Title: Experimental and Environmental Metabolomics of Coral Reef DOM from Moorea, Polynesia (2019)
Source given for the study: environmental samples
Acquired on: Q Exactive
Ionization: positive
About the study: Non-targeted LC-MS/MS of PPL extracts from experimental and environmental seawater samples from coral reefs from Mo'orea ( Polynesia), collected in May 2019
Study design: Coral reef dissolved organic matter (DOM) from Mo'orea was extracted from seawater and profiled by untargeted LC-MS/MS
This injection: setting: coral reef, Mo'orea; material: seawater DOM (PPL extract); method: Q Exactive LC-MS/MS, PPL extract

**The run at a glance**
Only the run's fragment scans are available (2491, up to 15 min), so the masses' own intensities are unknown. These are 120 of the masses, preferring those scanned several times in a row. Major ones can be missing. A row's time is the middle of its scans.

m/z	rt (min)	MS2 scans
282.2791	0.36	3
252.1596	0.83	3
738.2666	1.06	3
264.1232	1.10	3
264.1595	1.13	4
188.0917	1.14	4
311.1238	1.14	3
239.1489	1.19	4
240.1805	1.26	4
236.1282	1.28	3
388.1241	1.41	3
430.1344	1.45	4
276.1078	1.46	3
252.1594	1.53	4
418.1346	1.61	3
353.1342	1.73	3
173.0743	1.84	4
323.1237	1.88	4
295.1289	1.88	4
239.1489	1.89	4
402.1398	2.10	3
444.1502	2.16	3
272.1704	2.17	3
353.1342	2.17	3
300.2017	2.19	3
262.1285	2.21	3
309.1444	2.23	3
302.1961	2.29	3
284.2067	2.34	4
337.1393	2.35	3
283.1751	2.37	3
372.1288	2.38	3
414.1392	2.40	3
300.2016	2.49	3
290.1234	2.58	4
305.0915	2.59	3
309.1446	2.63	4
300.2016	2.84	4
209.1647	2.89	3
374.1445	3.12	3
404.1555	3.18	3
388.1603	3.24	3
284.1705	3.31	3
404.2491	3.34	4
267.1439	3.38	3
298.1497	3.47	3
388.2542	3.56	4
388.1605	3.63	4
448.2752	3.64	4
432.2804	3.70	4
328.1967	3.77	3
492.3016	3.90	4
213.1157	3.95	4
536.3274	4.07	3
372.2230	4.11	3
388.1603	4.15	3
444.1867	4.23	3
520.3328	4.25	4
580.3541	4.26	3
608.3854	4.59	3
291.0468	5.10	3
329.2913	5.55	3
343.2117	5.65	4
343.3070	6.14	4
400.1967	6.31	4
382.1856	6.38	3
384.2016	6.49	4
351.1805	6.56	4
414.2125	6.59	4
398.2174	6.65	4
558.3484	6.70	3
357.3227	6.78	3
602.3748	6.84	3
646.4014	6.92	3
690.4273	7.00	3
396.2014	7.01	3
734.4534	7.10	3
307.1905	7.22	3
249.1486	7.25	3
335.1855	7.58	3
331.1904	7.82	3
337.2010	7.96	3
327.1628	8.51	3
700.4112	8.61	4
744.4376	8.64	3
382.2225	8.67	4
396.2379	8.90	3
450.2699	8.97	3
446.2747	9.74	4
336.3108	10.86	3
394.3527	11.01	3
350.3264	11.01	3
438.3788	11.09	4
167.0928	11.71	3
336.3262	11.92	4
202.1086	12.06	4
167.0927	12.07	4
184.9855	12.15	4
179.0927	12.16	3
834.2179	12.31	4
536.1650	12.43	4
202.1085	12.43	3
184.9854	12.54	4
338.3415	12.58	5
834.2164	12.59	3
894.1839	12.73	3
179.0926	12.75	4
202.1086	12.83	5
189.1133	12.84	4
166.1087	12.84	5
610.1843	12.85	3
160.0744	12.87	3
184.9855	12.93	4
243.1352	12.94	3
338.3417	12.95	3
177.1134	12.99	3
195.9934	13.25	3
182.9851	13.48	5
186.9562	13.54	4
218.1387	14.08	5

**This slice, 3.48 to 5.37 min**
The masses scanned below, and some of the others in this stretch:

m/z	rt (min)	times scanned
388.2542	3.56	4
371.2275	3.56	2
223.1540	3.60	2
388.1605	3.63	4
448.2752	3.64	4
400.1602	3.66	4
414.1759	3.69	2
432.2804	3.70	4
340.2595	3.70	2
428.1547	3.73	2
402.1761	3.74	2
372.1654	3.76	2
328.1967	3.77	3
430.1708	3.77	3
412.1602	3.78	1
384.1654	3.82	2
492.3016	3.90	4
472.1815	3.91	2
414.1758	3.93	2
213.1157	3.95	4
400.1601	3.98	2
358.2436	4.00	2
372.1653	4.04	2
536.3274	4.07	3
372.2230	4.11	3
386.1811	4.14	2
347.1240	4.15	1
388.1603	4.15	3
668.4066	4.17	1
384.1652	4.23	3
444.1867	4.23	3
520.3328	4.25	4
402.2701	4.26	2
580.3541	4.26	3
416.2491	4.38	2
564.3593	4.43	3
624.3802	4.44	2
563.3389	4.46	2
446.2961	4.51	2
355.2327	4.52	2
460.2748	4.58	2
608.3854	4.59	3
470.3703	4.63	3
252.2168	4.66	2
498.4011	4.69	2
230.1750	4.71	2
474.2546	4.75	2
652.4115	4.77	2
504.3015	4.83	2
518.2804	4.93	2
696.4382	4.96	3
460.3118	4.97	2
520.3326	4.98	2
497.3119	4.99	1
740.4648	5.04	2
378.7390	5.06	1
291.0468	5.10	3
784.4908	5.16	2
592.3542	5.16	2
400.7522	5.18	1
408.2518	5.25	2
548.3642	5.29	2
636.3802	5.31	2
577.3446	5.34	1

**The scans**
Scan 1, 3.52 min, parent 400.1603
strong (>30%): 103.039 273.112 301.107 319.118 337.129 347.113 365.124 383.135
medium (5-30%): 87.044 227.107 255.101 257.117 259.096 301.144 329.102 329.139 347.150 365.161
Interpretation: Likely formula C18H22O9 ([M+NH4]+, ion C18H26NO9+). Estimated probability 0.97.
Assigned peaks:
87.044: C4H7O2+
103.039: C4H7O3+
227.107: C15H15O2+
255.101: C16H15O3+
257.117: C16H17O3+
259.096: C15H15O4+
273.112: C16H17O4+
301.107: C17H17O5+
319.118: C17H19O6+
329.102: C18H17O6+
337.129: C17H21O7+ loss of CH5NO2
347.113: C18H19O7+ loss of 2 H2O + NH3
365.124: C18H21O8+ loss of H2O + NH3
383.135: C18H23O9+ loss of NH3

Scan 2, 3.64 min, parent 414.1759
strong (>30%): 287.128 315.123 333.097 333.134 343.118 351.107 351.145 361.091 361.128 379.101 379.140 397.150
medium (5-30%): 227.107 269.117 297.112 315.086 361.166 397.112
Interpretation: Likely formula C19H24O9 ([M+NH4]+, ion C19H28NO9+). Estimated probability 0.99.
Assigned peaks:
227.107: C15H15O2+
269.117: C17H17O3+
287.128: C17H19O4+
297.112: C18H17O4+
315.086: C17H15O6+
315.123: C18H19O5+
333.097: C17H17O7+
333.134: C18H21O6+
343.118: C19H19O6+
351.107: C17H19O8+
351.145: C18H23O7+ loss of CH5NO2
361.128: C19H21O7+ loss of 2 H2O + NH3
379.140: C19H23O8+ loss of H2O + NH3
397.150: C19H25O9+ loss of NH3

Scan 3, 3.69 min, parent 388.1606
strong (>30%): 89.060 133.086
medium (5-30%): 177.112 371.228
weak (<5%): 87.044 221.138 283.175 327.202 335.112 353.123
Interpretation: Likely formula C17H22O9 ([M+NH4]+, ion C17H26NO9+). Estimated probability 0.87.
Assigned peaks:
87.044: C4H7O2+
89.060: C4H9O2+
133.086: C6H13O3+
177.112: C8H17O4+

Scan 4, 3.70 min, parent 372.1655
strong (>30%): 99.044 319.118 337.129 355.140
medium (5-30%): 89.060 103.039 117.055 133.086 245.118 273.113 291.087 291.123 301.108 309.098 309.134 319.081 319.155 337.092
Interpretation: Likely formula C17H22O8 ([M+NH4]+, ion C17H26NO8+). Estimated probability 0.99.
Assigned peaks:
89.060: C4H9O2+
99.044: C5H7O2+
103.039: C4H7O3+
117.055: C5H9O3+
133.086: C6H13O3+
245.118: C15H17O3+
273.113: C16H17O4+
291.087: C15H15O6+
291.123: C16H19O5+
301.108: C17H17O5+
309.098: C15H17O7+
309.134: C16H21O6+ loss of CH5NO2
319.118: C17H19O6+ loss of 2 H2O + NH3
337.129: C17H21O7+ loss of H2O + NH3
355.140: C17H23O8+ loss of NH3

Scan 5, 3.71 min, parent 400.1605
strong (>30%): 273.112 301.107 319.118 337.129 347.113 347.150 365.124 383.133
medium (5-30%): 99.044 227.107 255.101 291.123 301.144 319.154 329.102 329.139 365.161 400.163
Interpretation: Ion formula C18H26NO9+; adduct and structure open. Estimated probability 1.00.
Assigned peaks:
99.044: C5H7O2+
227.107: C15H15O2+
255.101: C16H15O3+
273.112: C16H17O4+
291.123: C16H19O5+
301.107: C17H17O5+
319.118: C17H19O6+
329.102: C18H17O6+
337.129: C17H21O7+ loss of CH5NO2
347.113: C18H19O7+ loss of 2 H2O + NH3
365.124: C18H21O8+ loss of H2O + NH3
383.133: C18H23O9+ loss of NH3
400.163: C18H26NO9+ precursor

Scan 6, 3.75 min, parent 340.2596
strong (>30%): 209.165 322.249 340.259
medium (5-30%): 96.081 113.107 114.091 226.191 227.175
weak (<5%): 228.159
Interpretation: Ion formula C18H34N3O3+; adduct and structure open. Estimated probability 0.99. Class: Lactams.
Assigned peaks:
96.081: C6H10N+
113.107: C6H13N2+
114.091: C6H12NO+
209.165: C12H21N2O+
226.191: C12H24N3O+
227.175: C12H23N2O2+
322.249: C18H32N3O2+ loss of H2O
340.259: C18H34N3O3+ precursor

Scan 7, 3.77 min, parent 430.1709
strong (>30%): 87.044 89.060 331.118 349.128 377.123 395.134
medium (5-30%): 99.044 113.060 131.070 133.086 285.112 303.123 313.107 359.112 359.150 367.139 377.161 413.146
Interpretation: Likely formula C19H24O10 ([M+NH4]+, ion C19H28NO10+). Estimated probability 0.99.
Assigned peaks:
87.044: C4H7O2+
89.060: C4H9O2+
99.044: C5H7O2+
113.060: C6H9O2+
131.070: C6H11O3+
133.086: C6H13O3+
285.112: C17H17O4+
303.123: C17H19O5+
313.107: C18H17O5+
331.118: C18H19O6+
349.128: C18H21O7+
359.112: C19H19O7+
367.139: C18H23O8+ loss of CH5NO2
377.123: C19H21O8+ loss of 2 H2O + NH3
395.134: C19H23O9+ loss of H2O + NH3

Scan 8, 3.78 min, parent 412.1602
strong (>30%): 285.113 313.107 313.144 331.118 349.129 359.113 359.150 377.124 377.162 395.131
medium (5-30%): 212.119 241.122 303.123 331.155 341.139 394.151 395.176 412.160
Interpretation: Ion formula C19H26NO9+; adduct and structure open. Estimated probability 0.99.
Assigned peaks:
212.119: C15H16O+•
241.122: C16H17O2+
285.113: C17H17O4+
303.123: C17H19O5+
313.107: C18H17O5+
331.118: C18H19O6+
349.129: C18H21O7+ loss of CH5NO2
359.113: C19H19O7+ loss of 2 H2O + NH3
377.124: C19H21O8+ loss of H2O + NH3
394.151: C19H24NO8+ loss of H2O
412.160: C19H26NO9+ precursor

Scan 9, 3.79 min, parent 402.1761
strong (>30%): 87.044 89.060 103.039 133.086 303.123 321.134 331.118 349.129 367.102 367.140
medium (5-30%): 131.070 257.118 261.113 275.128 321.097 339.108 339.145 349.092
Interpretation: Ion formula probably C18H28NO9+. Estimated probability 0.60.
Assigned peaks:
87.044: C4H7O2+
89.060: C4H9O2+
103.039: C4H7O3+
131.070: C6H11O3+
133.086: C6H13O3+
257.118: C16H17O3+
261.113: C15H17O4+
275.128: C16H19O4+
303.123: C17H19O5+
321.097: C16H17O7+
321.134: C17H21O6+
331.118: C18H19O6+
339.108: C16H19O8+
339.145: C17H23O7+ loss of CH5NO2
349.129: C18H21O7+ loss of 2 H2O + NH3
367.140: C18H23O8+ loss of H2O + NH3

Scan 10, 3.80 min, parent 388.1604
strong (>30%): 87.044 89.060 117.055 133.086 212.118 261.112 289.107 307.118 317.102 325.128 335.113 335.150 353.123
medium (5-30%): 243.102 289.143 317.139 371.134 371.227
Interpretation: Likely formula C17H22O9 ([M+NH4]+, ion C17H26NO9+). Estimated probability 0.99.
Assigned peaks:
87.044: C4H7O2+
89.060: C4H9O2+
117.055: C5H9O3+
133.086: C6H13O3+
243.102: C15H15O3+
261.112: C15H17O4+
289.107: C16H17O5+
307.118: C16H19O6+
317.102: C17H17O6+
325.128: C16H21O7+ loss of CH5NO2
335.113: C17H19O7+ loss of 2 H2O + NH3
353.123: C17H21O8+ loss of H2O + NH3
371.134: C17H23O9+ loss of NH3

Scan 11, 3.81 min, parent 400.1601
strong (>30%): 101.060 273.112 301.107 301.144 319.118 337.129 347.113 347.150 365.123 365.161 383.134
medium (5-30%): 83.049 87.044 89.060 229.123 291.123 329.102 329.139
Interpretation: Ion formula C18H26NO9+; adduct and structure open. Estimated probability 1.00.
Assigned peaks:
83.049: C5H7O+
87.044: C4H7O2+
89.060: C4H9O2+
101.060: C5H9O2+
229.123: C15H17O2+
273.112: C16H17O4+
291.123: C16H19O5+
301.107: C17H17O5+
319.118: C17H19O6+
329.102: C18H17O6+
337.129: C17H21O7+ loss of CH5NO2
347.113: C18H19O7+ loss of 2 H2O + NH3
365.123: C18H21O8+ loss of H2O + NH3
383.134: C18H23O9+ loss of NH3

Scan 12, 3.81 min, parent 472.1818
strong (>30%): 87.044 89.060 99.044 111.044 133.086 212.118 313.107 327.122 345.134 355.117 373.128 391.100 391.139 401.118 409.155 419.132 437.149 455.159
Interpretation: Ion formula C21H30NO11+; adduct and structure open. Estimated probability 0.99.
Assigned peaks:
87.044: C4H7O2+
89.060: C4H9O2+
99.044: C5H7O2+
111.044: C6H7O2+
133.086: C6H13O3+
313.107: C18H17O5+
327.122: C19H19O5+
345.134: C19H21O6+
355.117: C20H19O6+
373.128: C20H21O7+
391.139: C20H23O8+
419.132: C21H23O9+ loss of 2 H2O + NH3

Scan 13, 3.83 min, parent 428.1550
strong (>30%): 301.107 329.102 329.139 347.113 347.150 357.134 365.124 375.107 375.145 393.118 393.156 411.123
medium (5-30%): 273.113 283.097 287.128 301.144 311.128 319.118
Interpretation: Likely formula C19H22O10 ([M+NH4]+, ion C19H26NO10+). Estimated probability 0.91.
Assigned peaks:
273.113: C16H17O4+
283.097: C17H15O4+
287.128: C17H19O4+
301.107: C17H17O5+
301.144: C18H21O4+
319.118: C17H19O6+
329.102: C18H17O6+
347.113: C18H19O7+
365.124: C18H21O8+ loss of CH5NO2
375.107: C19H19O8+ loss of 2 H2O + NH3
393.118: C19H21O9+ loss of H2O + NH3

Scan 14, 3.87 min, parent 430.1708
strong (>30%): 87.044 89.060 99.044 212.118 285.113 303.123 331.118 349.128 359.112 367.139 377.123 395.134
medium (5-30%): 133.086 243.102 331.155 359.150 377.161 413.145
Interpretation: Likely formula C19H24O10 ([M+NH4]+, ion C19H28NO10+). Estimated probability 0.98.
Assigned peaks:
87.044: C4H7O2+
89.060: C4H9O2+
99.044: C5H7O2+
133.086: C6H13O3+
285.113: C17H17O4+
303.123: C17H19O5+
331.118: C18H19O6+
349.128: C18H21O7+
359.112: C19H19O7+
367.139: C18H23O8+ loss of CH5NO2
377.123: C19H21O8+ loss of 2 H2O + NH3
395.134: C19H23O9+ loss of H2O + NH3
413.145: C19H25O10+ loss of NH3

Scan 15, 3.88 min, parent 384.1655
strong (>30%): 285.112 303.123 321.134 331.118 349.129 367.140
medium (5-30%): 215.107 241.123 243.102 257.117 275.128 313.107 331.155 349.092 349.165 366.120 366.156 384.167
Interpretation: Ion formula C18H26NO8+; adduct and structure open. Estimated probability 1.00.
Assigned peaks:
215.107: C14H15O2+
241.123: C16H17O2+
243.102: C15H15O3+
257.117: C16H17O3+
275.128: C16H19O4+
285.112: C17H17O4+
303.123: C17H19O5+
313.107: C18H17O5+
321.134: C17H21O6+ loss of CH5NO2
331.118: C18H19O6+ loss of 2 H2O + NH3
349.129: C18H21O7+ loss of H2O + NH3
367.140: C18H23O8+ loss of NH3
384.167: C18H26NO8+ precursor

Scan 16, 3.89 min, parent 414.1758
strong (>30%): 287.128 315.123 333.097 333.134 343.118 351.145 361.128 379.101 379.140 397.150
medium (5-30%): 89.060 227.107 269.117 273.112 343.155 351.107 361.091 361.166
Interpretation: Likely formula C19H24O9 ([M+NH4]+, ion C19H28NO9+). Estimated probability 0.98.
Assigned peaks:
89.060: C4H9O2+
227.107: C15H15O2+
269.117: C17H17O3+
273.112: C16H17O4+
287.128: C17H19O4+
315.123: C18H19O5+
333.097: C17H17O7+
333.134: C18H21O6+
343.118: C19H19O6+
351.107: C17H19O8+
351.145: C18H23O7+ loss of CH5NO2
361.128: C19H21O7+ loss of 2 H2O + NH3
379.140: C19H23O8+ loss of H2O + NH3
397.150: C19H25O9+ loss of NH3

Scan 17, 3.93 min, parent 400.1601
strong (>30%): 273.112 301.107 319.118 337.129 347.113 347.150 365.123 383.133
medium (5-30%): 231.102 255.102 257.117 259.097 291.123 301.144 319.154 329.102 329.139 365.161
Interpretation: Likely formula C18H22O9 ([M+NH4]+, ion C18H26NO9+). Estimated probability 0.99.
Assigned peaks:
231.102: C14H15O3+
255.102: C16H15O3+
257.117: C16H17O3+
259.097: C15H15O4+
273.112: C16H17O4+
291.123: C16H19O5+
301.107: C17H17O5+
319.118: C17H19O6+
329.102: C18H17O6+
337.129: C17H21O7+ loss of CH5NO2
347.113: C18H19O7+ loss of 2 H2O + NH3
365.123: C18H21O8+ loss of H2O + NH3
383.133: C18H23O9+ loss of NH3

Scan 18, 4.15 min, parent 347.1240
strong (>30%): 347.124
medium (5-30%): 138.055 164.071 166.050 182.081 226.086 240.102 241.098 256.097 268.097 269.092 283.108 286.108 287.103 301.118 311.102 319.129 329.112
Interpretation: Likely formula C17H18N2O6 ([M+H]+, ion C17H19N2O6+). Estimated probability 0.76.
Assigned peaks:
138.055: C7H8NO2+
164.071: C9H10NO2+
166.050: C8H8NO3+
182.081: C9H12NO3+
226.086: C14H12NO2+
240.102: C15H14NO2+
241.098: C14H13N2O2+
256.097: C15H14NO3+ loss of C2H5NO3
268.097: C16H14NO3+ loss of CH5NO3
269.092: C15H13N2O3+ loss of C2H6O3
283.108: C16H15N2O3+ loss of CH2O2 + H2O
286.108: C16H16NO4+ loss of CH3NO2
287.103: C15H15N2O4+ loss of C2H4O2
301.118: C16H17N2O4+ loss of CH2O2
319.129: C16H19N2O5+ loss of CO
329.112: C17H17N2O5+ loss of H2O
347.124: C17H19N2O6+ precursor

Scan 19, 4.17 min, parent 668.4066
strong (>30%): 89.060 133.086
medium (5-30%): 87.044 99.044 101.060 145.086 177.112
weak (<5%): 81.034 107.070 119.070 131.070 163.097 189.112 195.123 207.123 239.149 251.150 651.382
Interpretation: Likely formula C28H58O16 ([M+NH4]+, ion C28H62NO16+). Estimated probability 0.96.
Assigned peaks:
87.044: C4H7O2+
89.060: C4H9O2+
99.044: C5H7O2+
101.060: C5H9O2+
133.086: C6H13O3+
145.086: C7H13O3+
177.112: C8H17O4+
189.112: C9H17O4+
651.382: C28H59O16+ loss of NH3

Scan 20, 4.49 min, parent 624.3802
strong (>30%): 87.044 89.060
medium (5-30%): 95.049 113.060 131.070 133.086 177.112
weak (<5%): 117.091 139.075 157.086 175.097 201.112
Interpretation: Ion formula C26H58NO15+; adduct and structure open. Another ion of the same compound would help confirm this. Estimated probability 0.97.
Assigned peaks:
87.044: C4H7O2+
89.060: C4H9O2+
95.049: C6H7O+
113.060: C6H9O2+
117.091: C6H13O2+
131.070: C6H11O3+
133.086: C6H13O3+
157.086: C8H13O3+
177.112: C8H17O4+

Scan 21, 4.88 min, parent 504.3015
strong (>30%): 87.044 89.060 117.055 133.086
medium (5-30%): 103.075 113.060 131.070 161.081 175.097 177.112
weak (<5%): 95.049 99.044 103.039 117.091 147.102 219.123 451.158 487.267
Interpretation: Likely formula C21H42O12 ([M+NH4]+, ion C21H46NO12+). Estimated probability 0.92. Class: Carboxylic acids and derivatives.
Chance of each structure for C21H42O12 [M+NH4]+:
O=C(O)CCOCCOCCOCCOCCOCCOCCOCCOCCOCCO: 0.14
COC(=O)COCCOCCOCCOCCOCCOCCOCCOCCOCCO: 0.07
something else: 0.79
Assigned peaks:
87.044: C4H7O2+
89.060: C4H9O2+
103.075: C5H11O2+
113.060: C6H9O2+
117.055: C5H9O3+
131.070: C6H11O3+
133.086: C6H13O3+
161.081: C7H13O4+
175.097: C8H15O4+
177.112: C8H17O4+
219.123: C10H19O5+

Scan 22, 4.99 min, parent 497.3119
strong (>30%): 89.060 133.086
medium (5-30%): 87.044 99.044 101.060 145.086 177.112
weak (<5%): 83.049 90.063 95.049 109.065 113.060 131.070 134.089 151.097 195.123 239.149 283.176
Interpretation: Formula only (level 4): C28H46N2O3, [M+K]+.
Assigned peaks:
87.044: C4H7O2+
99.044: C5H7O2+
101.060: C5H9O2+
145.086: C7H13O3+

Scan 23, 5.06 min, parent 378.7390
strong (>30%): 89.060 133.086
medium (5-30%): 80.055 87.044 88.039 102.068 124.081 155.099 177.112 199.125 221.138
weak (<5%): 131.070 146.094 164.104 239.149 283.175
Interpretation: Fragments with one fitting formula: 133.086 C6H13O3+, 89.060 C4H9O2+, 88.039 C3H6NO2+, 87.044 C4H7O2+. No formula scored well. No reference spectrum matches.

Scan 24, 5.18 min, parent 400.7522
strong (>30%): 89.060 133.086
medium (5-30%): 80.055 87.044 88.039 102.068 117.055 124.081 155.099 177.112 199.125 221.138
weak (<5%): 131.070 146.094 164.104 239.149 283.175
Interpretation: Fragments with one fitting formula: 133.086 C6H13O3+, 117.055 C5H9O3+, 89.060 C4H9O2+, 88.039 C3H6NO2+, 87.044 C4H7O2+. No formula scored well. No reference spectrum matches.

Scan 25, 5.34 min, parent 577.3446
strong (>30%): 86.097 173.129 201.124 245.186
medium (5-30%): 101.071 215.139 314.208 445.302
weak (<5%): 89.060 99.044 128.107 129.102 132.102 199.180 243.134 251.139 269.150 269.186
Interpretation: Likely formula C26H48N4O10 ([M+H]+, ion C26H49N4O10+). Estimated probability 0.94.
Assigned peaks:
86.097: C5H12N+
101.071: C4H9N2O+
173.129: C8H17N2O2+
201.124: C9H17N2O3+
215.139: C10H19N2O3+
243.134: C11H19N2O4+
245.186: C12H25N2O3+
314.208: C15H28N3O4+
445.302: C21H41N4O6+

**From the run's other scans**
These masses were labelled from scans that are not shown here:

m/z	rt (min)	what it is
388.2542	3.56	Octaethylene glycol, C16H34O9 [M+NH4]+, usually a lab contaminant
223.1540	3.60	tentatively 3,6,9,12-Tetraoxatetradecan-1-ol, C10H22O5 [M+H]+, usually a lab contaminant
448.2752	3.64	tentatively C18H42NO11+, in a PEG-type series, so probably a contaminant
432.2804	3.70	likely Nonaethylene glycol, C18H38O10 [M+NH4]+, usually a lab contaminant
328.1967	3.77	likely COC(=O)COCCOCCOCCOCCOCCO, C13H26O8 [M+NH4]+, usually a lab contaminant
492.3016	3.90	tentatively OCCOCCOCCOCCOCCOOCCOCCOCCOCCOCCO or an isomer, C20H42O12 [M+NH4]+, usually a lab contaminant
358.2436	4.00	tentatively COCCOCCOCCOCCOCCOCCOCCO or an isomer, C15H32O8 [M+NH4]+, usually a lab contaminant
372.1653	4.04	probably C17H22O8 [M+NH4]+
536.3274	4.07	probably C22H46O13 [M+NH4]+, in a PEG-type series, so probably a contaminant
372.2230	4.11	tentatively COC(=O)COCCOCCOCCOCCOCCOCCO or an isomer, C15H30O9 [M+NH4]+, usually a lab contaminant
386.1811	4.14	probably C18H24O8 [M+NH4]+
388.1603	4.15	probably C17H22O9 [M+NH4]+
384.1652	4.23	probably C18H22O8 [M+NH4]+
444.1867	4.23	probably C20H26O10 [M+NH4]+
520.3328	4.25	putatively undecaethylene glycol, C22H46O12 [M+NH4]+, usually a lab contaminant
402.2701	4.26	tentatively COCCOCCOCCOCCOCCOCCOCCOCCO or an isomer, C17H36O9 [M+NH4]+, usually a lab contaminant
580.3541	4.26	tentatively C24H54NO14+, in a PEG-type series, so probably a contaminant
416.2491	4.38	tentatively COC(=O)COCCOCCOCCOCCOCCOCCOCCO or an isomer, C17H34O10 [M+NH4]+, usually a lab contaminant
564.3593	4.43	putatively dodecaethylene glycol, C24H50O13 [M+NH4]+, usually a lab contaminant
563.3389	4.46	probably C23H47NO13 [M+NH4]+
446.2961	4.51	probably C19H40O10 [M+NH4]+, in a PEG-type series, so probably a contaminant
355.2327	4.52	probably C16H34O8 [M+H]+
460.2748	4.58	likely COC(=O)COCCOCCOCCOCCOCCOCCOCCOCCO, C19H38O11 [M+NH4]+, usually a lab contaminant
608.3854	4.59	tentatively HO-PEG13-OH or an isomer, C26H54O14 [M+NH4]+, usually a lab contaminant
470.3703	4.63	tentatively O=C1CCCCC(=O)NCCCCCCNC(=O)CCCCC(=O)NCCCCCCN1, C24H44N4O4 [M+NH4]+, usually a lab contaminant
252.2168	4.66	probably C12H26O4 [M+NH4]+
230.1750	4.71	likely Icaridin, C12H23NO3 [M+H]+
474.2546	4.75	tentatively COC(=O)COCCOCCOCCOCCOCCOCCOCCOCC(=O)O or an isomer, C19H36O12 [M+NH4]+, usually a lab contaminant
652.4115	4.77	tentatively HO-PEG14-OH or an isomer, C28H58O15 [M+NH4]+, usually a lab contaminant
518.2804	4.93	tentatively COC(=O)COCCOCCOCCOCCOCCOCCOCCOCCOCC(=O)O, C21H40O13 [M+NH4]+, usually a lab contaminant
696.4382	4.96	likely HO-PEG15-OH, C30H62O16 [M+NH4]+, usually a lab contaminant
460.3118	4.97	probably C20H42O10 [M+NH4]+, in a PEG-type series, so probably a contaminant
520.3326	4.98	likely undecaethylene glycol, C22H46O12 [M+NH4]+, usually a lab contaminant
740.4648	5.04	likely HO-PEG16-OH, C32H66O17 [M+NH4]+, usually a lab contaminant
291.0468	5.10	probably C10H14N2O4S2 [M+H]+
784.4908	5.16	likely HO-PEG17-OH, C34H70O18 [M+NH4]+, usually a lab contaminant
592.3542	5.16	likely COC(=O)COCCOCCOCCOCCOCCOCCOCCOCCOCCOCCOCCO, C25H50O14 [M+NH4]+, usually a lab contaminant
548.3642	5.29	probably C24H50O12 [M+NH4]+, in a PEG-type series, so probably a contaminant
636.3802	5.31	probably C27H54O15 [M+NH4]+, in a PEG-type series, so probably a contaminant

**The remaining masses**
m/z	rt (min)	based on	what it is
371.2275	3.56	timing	probably [M+H]+ of the molecule that gives 388.2542 (Octaethylene glycol), usually a lab contaminant
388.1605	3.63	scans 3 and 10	probably C17H22O9 [M+NH4]+
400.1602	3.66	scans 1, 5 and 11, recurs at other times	probably C18H22O9 [M+NH4]+ (perhaps background, or a peak's tail)
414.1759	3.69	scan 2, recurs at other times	probably C19H24O9 [M+NH4]+ (perhaps background, or a peak's tail)
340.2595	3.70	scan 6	C18H34N3O3+
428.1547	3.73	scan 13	probably C19H22O10 [M+NH4]+
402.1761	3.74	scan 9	tentatively C18H28NO9+
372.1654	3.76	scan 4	probably C17H22O8 [M+NH4]+
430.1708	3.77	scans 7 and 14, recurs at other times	probably C19H24O10 [M+NH4]+ (perhaps background, or a peak's tail)
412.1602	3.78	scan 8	C19H26NO9+
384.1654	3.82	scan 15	C18H26NO8+
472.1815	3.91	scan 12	C21H30NO11+
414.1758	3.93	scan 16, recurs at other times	probably C19H24O9 [M+NH4]+ (perhaps background, or a peak's tail)
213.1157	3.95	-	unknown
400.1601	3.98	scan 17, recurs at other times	probably C18H22O9 [M+NH4]+ (perhaps background, or a peak's tail)
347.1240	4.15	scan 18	probably C17H18N2O6 [M+H]+
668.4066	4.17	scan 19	probably C28H58O16 [M+NH4]+, in a PEG-type series, so probably a contaminant
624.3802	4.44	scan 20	probably C26H58NO15+, in a PEG-type series, so probably a contaminant
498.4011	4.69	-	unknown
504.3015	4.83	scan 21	probably C21H42O12 [M+NH4]+, in a PEG-type series, so probably a contaminant
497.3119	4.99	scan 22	probably C28H46N2O3 [M+K]+
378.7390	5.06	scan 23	unknown
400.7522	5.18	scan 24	unknown
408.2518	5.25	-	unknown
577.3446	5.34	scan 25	probably C26H48N4O10 [M+H]+

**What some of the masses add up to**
- At 3.56 min, 2 masses probably come from one molecule, Octaethylene glycol (C16H34O9), usually a lab contaminant: 388.2542 [M+NH4]+ and 371.2275 [M+H]+.